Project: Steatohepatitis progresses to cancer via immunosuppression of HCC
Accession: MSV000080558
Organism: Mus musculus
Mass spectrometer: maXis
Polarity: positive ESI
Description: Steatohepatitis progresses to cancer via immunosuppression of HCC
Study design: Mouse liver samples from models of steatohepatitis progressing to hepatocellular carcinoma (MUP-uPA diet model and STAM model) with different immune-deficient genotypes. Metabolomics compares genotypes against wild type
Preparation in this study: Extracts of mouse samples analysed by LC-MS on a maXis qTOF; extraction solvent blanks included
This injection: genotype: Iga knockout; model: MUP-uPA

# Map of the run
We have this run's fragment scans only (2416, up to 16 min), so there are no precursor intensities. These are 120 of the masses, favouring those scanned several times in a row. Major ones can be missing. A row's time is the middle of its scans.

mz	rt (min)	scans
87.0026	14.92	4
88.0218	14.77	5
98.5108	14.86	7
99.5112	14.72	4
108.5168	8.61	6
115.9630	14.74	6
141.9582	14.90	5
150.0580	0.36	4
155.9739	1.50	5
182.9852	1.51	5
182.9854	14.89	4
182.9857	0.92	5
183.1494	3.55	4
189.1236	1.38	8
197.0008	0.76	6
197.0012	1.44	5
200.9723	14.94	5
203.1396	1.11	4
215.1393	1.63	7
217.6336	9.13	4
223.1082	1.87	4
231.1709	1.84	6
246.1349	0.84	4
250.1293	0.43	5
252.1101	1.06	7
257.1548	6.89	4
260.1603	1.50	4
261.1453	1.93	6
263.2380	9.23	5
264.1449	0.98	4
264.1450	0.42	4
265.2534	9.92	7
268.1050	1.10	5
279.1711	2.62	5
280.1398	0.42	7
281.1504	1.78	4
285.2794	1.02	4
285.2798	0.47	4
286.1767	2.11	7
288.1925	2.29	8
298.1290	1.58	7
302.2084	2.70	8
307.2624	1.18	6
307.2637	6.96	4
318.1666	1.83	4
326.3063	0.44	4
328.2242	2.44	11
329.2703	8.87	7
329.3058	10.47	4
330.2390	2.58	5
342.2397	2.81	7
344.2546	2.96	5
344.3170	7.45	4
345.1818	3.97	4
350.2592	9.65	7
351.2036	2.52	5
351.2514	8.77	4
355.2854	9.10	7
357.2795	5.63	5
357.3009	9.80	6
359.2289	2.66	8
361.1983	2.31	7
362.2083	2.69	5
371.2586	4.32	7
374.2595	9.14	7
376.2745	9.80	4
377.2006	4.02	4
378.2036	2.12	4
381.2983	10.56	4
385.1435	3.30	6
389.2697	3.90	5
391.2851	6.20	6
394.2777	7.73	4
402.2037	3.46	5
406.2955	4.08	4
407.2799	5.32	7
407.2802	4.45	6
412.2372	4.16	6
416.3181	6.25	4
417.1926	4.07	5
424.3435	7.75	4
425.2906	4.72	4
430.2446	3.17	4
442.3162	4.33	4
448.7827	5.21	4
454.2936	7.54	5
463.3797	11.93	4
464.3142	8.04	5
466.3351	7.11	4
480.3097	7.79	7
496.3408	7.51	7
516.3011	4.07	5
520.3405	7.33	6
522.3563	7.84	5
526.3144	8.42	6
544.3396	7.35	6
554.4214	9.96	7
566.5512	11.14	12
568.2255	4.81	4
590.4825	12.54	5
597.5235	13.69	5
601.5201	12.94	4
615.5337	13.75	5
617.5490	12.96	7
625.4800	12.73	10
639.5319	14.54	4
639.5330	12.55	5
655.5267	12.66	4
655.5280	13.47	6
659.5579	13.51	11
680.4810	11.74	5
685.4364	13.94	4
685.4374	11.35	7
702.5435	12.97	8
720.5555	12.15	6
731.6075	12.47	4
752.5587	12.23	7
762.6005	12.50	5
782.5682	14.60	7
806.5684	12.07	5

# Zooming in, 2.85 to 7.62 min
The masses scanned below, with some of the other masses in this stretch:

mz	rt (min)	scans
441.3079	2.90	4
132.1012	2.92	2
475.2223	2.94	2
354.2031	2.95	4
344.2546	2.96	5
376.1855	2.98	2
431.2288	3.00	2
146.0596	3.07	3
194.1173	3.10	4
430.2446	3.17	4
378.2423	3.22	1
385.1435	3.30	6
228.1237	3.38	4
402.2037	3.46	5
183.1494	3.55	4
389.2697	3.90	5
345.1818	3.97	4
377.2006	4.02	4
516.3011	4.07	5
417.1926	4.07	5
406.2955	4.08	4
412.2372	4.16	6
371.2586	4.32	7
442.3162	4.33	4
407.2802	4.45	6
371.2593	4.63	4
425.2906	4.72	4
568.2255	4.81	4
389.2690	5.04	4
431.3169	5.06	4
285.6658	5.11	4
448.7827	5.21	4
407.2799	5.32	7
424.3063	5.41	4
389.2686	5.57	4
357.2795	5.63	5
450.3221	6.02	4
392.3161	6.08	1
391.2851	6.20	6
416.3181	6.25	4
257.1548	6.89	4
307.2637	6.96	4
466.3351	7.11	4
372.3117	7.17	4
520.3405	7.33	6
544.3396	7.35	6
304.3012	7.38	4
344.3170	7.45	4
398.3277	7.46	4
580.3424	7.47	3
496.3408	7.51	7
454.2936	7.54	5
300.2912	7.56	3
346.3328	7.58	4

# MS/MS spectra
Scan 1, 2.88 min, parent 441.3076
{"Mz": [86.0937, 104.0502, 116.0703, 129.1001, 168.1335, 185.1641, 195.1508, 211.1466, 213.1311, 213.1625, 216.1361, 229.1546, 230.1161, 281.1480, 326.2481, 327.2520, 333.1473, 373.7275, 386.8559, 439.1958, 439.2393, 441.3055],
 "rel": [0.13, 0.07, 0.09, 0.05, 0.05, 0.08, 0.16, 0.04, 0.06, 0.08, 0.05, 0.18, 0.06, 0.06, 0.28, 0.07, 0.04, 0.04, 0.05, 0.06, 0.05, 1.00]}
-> Tentative composition C22H41N4O5+. Confidence 0.59.
Fragment ions:
  441.3055 C22H41N4O5+ (precursor)
  281.1480 C14H21N2O4+
  230.1161 C14H16NO2+
  229.1546 C11H21N2O3+
  213.1625 C16H21+
  211.1466 C16H19+
  185.1641 C10H21N2O+
  116.0703 C5H10NO2+
  104.0502 C7H6N+

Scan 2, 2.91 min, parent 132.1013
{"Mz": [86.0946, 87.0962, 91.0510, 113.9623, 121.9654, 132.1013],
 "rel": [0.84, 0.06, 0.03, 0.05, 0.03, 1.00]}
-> Tentative composition C6H14NO2+. A better scan would help confirm this.

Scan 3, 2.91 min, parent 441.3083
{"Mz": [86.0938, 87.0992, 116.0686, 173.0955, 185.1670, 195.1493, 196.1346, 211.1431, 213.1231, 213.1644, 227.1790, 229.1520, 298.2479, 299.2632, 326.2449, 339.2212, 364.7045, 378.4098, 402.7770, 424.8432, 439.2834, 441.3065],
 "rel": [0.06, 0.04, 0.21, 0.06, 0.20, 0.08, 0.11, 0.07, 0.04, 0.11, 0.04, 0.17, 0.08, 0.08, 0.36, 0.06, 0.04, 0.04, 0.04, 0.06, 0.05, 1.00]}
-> Tentative composition C22H41N4O5+. A better scan would help confirm this. Confidence 0.79.
Fragment ions:
  441.3065 C22H41N4O5+ (precursor)
  326.2449 C17H32N3O3+
  298.2479 C16H32N3O2+
  227.1790 C17H23+
  213.1644 C16H21+
  213.1231 C10H17N2O3+
  211.1431 C11H19N2O2+
  195.1493 C11H19N2O+
  173.0955 C12H13O+

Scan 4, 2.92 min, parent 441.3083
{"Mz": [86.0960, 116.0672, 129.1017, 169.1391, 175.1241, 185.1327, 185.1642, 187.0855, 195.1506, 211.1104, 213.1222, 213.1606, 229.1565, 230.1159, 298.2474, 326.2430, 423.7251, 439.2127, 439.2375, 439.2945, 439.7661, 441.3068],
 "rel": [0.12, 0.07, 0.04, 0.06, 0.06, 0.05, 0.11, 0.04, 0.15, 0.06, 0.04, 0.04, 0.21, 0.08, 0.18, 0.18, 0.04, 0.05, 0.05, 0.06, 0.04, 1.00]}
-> Tentative composition C22H41N4O5+. Confidence 0.58.
Fragment ions:
  441.3068 C22H41N4O5+ (precursor)
  326.2430 C17H32N3O3+
  298.2474 C16H32N3O2+
  213.1606 C11H21N2O2+
  213.1222 C10H17N2O3+
  211.1104 C15H15O+
  187.0855 C11H11N2O+
  185.1642 C10H21N2O+
  185.1327 C14H17+
  129.1017 C6H13N2O+
  86.0960 C5H12N+

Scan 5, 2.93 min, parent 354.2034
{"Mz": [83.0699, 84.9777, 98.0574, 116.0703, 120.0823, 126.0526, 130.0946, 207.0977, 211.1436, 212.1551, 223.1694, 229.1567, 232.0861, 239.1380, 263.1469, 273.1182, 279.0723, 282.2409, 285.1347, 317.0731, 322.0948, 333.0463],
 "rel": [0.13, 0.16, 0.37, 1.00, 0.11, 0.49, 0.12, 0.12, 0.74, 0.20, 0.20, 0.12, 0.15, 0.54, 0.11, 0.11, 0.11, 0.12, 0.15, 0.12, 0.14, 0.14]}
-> Tentative composition C17H28N3O5+. Confidence 0.57.
Fragment ions:
  239.1380 C12H19N2O3+
  223.1694 C14H23O2+
  211.1436 C11H19N2O2+
  207.0977 C7H15N2O5+
  116.0703 C5H10NO2+

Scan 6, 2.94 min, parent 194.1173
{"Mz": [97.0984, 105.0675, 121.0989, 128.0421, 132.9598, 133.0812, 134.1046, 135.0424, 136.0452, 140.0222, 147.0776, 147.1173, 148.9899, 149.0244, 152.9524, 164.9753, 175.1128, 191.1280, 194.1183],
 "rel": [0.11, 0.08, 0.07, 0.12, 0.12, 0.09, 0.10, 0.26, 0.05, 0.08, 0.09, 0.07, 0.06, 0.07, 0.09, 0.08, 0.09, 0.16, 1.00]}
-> Tentative composition C11H16NO2+.

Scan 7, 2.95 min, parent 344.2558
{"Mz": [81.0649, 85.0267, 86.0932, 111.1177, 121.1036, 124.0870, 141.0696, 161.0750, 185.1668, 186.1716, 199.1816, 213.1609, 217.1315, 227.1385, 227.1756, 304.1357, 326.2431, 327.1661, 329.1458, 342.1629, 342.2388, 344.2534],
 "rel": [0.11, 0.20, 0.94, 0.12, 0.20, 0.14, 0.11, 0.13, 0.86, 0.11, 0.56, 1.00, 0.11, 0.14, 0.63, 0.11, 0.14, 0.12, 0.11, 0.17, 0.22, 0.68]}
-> Tentative composition C17H34N3O4+. A better scan would help confirm this.

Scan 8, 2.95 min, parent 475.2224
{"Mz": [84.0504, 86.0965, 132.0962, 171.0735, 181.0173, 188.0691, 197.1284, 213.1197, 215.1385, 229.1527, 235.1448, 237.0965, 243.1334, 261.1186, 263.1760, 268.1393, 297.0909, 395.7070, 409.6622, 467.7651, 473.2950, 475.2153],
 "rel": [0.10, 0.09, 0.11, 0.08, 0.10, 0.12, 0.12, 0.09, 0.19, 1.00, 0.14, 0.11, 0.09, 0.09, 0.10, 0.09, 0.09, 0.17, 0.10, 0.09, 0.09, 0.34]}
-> Likely formula C20H34N4O7S ([M+H]+, ion C20H35N4O7S+). A better scan would help confirm this. Confidence 0.86.
Fragment ions:
  297.0909 C13H17N2O4S+
  268.1393 C10H22NO7+
  263.1760 C15H23N2O2+
  261.1186 C9H17N4O5+
  243.1334 C11H19N2O4+
  235.1448 C13H19N2O2+
  229.1527 C11H21N2O3+
  215.1385 C10H19N2O3+
  213.1197 C5H17N4O5+
  197.1284 C10H17N2O2+
  86.0965 C5H12N+

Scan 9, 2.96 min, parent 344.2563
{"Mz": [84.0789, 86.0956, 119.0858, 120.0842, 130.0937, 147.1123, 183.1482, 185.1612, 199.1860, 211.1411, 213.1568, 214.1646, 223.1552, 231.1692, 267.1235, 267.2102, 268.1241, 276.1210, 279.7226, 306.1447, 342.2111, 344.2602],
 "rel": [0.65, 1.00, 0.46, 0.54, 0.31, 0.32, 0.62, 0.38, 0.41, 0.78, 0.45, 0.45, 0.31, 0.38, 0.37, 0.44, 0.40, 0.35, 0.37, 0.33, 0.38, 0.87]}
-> Tentative composition C17H34N3O4+. A better scan would help confirm this.

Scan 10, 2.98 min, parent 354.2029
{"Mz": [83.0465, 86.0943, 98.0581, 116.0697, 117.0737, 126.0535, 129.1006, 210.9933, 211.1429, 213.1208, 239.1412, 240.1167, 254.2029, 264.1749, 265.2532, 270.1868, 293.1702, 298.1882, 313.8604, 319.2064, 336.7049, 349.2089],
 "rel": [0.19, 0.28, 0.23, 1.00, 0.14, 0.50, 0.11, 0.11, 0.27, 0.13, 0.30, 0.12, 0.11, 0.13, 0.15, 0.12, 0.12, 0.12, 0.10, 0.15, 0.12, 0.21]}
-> Tentative composition C17H28N3O5+. Confidence 0.72.
Structure candidates for C17H27N3O5 [M+H]+, most likely first:
  CC=C(NC(C)=O)C(=O)NC(C(=O)N1CCCC1C(=O)O)C(C)CC (in silico): 0.04
  CC=C(NC(C)=O)C(=O)NC(CC(C)C)C(=O)N1CCCC1C(=O)O (in silico): 0.04
  CC(C)CC1NC(=O)C2CCCN2C(=O)C(CCC(=O)O)N(C)C1=O (in silico): 0.03
  not listed: 0.89
Fragment ions:
  211.1429 C11H19N2O2+
  126.0535 C6H8NO2+
  116.0697 C5H10NO2+

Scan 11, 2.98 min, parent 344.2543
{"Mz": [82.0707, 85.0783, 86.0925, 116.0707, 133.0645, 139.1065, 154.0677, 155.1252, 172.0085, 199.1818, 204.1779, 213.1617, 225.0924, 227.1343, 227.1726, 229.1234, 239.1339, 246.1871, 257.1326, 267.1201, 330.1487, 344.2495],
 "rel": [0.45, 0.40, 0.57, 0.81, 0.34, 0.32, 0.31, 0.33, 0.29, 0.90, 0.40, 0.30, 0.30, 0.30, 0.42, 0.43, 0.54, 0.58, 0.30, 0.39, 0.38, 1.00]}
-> The ion is C17H34N3O4+. A better scan would help confirm this. Some main peaks are unassigned, so the spectrum may be mixed.

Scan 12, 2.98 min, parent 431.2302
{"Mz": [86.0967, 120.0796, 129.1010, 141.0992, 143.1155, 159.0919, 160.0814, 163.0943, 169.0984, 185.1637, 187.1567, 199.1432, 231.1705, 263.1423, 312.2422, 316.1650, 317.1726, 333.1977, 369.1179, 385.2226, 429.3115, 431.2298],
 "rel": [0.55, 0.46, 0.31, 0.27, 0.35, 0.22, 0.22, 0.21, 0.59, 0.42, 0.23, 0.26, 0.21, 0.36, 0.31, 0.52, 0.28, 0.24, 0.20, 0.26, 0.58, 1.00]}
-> Tentative composition C22H31N4O5+. A better scan would help confirm this. Confidence 0.80.
Fragment ions:
  431.2298 C22H31N4O5+ (precursor)
  385.2226 C21H29N4O3+ loss of CH2O2
  316.1650 C17H22N3O3+
  312.2422 C20H30N3+
  263.1423 C19H19O+
  231.1705 C11H23N2O3+
  199.1432 C10H19N2O2+
  185.1637 C10H21N2O+
  159.0919 C10H11N2+
  129.1010 C6H13N2O+
  120.0796 C8H10N+
  86.0967 C5H12N+

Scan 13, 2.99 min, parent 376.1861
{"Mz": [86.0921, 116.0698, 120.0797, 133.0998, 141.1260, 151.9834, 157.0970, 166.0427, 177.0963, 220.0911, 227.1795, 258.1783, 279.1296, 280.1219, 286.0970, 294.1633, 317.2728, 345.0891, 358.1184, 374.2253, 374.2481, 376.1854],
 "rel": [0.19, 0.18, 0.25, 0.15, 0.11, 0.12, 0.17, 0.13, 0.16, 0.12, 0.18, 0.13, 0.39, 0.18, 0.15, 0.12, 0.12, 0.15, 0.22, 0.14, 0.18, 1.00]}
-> Tentative composition C17H27N3NaO5+. Another ion of the same compound would help confirm this.

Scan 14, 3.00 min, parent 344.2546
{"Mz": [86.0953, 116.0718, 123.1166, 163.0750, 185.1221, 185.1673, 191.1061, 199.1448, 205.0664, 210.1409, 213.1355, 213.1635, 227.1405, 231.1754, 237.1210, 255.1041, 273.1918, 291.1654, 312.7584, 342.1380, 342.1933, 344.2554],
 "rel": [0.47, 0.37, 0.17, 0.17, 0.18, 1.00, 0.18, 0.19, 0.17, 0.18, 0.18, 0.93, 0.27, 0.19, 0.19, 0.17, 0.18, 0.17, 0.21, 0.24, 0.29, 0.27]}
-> Tentative composition C17H34N3O4+. A better scan would help confirm this. Some main peaks are unassigned, so the spectrum may be mixed.

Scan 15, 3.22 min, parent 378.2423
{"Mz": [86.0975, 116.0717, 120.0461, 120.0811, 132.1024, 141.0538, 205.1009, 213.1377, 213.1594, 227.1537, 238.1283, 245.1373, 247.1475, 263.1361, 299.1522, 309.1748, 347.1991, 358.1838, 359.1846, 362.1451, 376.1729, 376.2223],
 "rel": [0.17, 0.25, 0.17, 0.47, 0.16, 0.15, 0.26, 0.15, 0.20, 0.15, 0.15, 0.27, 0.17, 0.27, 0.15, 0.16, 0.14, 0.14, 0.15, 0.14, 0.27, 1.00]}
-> The ion is C20H32N3O4+. A better scan would help confirm this.

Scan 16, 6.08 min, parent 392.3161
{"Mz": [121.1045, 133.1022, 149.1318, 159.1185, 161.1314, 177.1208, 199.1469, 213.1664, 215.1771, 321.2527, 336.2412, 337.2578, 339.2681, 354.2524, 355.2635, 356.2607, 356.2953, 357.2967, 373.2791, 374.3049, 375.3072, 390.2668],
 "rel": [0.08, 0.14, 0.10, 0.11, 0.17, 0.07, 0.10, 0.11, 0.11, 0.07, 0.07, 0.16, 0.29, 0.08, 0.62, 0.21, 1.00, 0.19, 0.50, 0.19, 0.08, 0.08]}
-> Likely formula C24H41NO3 ([M+H]+, ion C24H42NO3+). Confidence 0.79. Likely class: Steroids and steroid derivatives.
Structure candidates for C24H41NO3 [M+H]+, most likely first:
  CC(CCC(N)=O)C1CCC2C3CCC4CC(O)CCC4(C)C3CC(O)C12C: 0.20
  CC(CCC(N)=O)C1CCC2C3C(O)CC4CC(O)CCC4(C)C3CCC12C: 0.13
  not listed: 0.67
Fragment ions:
  374.3049 C24H40NO2+ loss of H2O
  356.2953 C24H38NO+ loss of 2 H2O
  339.2681 C24H35O+ loss of 2 H2O + NH3
  199.1469 C15H19+
  161.1314 C12H17+
  149.1318 C11H17+
  133.1022 C10H13+

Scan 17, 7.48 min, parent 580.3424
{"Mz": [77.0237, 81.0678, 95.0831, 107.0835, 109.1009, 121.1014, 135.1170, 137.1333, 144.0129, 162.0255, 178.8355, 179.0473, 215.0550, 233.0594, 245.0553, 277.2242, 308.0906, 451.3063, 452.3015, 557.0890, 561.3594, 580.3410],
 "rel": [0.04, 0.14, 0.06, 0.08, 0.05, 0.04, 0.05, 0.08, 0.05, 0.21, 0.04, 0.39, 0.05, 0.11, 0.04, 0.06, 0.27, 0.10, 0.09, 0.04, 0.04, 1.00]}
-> Tentative composition C30H50N3O6S+. Confidence 0.65.
Structure candidates for C30H49N3O6S [M+H]+, most likely first:
  CC(C)=CCCC(C)=CCCC(C)=CCCC(C)=CCNC(CCC(=O)NC(CS)C(=O)NCC(=O)O)C(=O)O: 0.38
  CC(C)=CCCC(C)=CCCC(C)=CCCC(C)=CCSCC(NC(=O)CCC(N)C(=O)O)C(=O)NCC(=O)O: 0.20
  not listed: 0.42
Fragment ions:
  580.3410 C30H50N3O6S+ (precursor)
  245.0553 C12H9N2O4+
  215.0550 C9H11O6+
  179.0473 C5H11N2O3S+
  137.1333 C10H17+
  135.1170 C10H15+
  121.1014 C9H13+
  109.1009 C8H13+
  77.0237 C2H5O3+

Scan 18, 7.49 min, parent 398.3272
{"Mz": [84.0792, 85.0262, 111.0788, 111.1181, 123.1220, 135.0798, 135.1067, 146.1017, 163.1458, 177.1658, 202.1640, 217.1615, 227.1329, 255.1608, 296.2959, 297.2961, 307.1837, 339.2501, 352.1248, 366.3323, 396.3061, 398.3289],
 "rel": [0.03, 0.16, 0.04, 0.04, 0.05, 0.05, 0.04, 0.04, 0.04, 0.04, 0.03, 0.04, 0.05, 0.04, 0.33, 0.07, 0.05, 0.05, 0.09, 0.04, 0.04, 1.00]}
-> Tentative composition C23H44NO4+.

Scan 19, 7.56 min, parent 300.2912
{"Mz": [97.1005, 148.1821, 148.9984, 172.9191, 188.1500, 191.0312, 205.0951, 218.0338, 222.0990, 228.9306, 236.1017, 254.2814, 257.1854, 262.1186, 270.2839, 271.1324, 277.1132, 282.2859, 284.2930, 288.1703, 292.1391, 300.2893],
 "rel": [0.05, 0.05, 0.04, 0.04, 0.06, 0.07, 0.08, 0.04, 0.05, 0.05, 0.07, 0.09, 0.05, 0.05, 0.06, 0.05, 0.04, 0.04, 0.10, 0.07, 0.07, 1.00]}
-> Tentative composition C18H38NO2+.

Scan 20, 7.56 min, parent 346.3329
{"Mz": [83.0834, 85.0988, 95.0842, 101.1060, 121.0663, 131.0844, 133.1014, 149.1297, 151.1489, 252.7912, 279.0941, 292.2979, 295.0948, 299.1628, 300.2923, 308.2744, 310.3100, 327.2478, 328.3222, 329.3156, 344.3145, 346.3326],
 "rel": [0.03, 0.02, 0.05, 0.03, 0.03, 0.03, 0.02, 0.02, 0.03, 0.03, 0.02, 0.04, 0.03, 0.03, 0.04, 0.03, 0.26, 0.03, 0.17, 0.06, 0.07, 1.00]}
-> Tentative composition C20H44NO3+. Confidence 0.88.
Fragment ions:
  346.3326 C20H44NO3+ (precursor)
  328.3222 C20H42NO2+ loss of H2O
  310.3100 C20H40NO+ loss of 2 H2O
  292.2979 C20H38N+ loss of 3 H2O
  151.1489 C11H19+
  133.1014 C10H13+
  95.0842 C7H11+

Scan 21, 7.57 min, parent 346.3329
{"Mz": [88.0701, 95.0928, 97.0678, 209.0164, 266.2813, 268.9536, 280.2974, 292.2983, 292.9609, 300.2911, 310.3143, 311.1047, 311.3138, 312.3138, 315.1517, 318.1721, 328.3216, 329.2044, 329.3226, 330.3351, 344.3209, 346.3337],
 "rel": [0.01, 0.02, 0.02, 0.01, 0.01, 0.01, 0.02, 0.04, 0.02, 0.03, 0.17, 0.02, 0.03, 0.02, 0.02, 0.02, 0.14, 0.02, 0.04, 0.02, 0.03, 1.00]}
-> Tentative composition C20H44NO3+.

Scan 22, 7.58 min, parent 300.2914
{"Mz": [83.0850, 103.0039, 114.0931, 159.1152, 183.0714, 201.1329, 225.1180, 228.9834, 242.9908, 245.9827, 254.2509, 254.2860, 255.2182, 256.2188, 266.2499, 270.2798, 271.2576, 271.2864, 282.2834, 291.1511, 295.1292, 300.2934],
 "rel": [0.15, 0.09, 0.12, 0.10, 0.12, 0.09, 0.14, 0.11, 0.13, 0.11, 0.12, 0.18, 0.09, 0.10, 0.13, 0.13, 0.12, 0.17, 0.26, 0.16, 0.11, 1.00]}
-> Precursor loses CH2O to 270.2798, CH2O2 to 254.2860. Fragments with one fitting formula: 83.0850 C6H11+. No formula scored well. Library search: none.

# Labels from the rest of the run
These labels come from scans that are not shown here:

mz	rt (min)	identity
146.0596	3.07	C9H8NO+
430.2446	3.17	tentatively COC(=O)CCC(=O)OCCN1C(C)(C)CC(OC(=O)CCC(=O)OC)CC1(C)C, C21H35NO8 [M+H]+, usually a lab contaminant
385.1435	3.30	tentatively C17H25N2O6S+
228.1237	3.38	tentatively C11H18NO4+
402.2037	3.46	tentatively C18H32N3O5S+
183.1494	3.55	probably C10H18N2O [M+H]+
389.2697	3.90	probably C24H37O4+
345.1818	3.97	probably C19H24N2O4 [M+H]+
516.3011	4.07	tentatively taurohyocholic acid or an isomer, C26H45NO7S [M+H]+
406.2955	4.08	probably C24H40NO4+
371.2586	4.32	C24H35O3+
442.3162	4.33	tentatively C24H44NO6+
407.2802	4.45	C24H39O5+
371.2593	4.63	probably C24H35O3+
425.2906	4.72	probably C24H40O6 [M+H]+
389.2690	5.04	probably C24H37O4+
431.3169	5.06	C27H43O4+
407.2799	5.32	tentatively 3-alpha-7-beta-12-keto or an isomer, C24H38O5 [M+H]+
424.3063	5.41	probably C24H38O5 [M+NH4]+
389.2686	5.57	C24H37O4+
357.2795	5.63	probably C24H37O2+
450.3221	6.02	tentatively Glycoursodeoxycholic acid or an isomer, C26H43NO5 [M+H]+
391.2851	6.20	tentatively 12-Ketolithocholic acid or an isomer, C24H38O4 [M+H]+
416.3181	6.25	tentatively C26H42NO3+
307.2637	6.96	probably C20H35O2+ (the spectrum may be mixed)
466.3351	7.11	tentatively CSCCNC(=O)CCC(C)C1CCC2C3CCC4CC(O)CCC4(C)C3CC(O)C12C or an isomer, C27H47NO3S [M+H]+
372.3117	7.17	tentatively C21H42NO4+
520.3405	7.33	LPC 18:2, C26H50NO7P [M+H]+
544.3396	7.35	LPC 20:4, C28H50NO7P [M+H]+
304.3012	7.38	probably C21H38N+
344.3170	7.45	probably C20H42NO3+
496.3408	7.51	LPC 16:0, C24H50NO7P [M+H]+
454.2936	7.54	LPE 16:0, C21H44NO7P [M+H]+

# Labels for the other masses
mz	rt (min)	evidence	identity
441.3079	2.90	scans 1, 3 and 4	tentatively C22H41N4O5+
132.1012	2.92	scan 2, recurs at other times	tentatively C6H14NO2+ (perhaps background, or a peak's tail)
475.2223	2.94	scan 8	probably C20H34N4O7S [M+H]+
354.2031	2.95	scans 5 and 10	tentatively C17H28N3O5+
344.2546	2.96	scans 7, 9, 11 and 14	tentatively C17H34N3O4+
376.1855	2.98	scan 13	tentatively C17H27N3NaO5+
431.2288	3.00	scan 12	tentatively C22H31N4O5+
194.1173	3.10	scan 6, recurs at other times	tentatively C11H16NO2+ (perhaps background, or a peak's tail)
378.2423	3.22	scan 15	probably C20H32N3O4+
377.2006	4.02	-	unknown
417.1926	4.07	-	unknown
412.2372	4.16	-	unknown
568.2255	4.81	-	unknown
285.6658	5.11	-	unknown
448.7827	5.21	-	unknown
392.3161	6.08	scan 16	probably C24H41NO3 [M+H]+
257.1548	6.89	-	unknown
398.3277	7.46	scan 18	tentatively C23H44NO4+
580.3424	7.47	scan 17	tentatively C30H50N3O6S+
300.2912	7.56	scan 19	tentatively C18H38NO2+
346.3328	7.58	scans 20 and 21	tentatively C20H44NO3+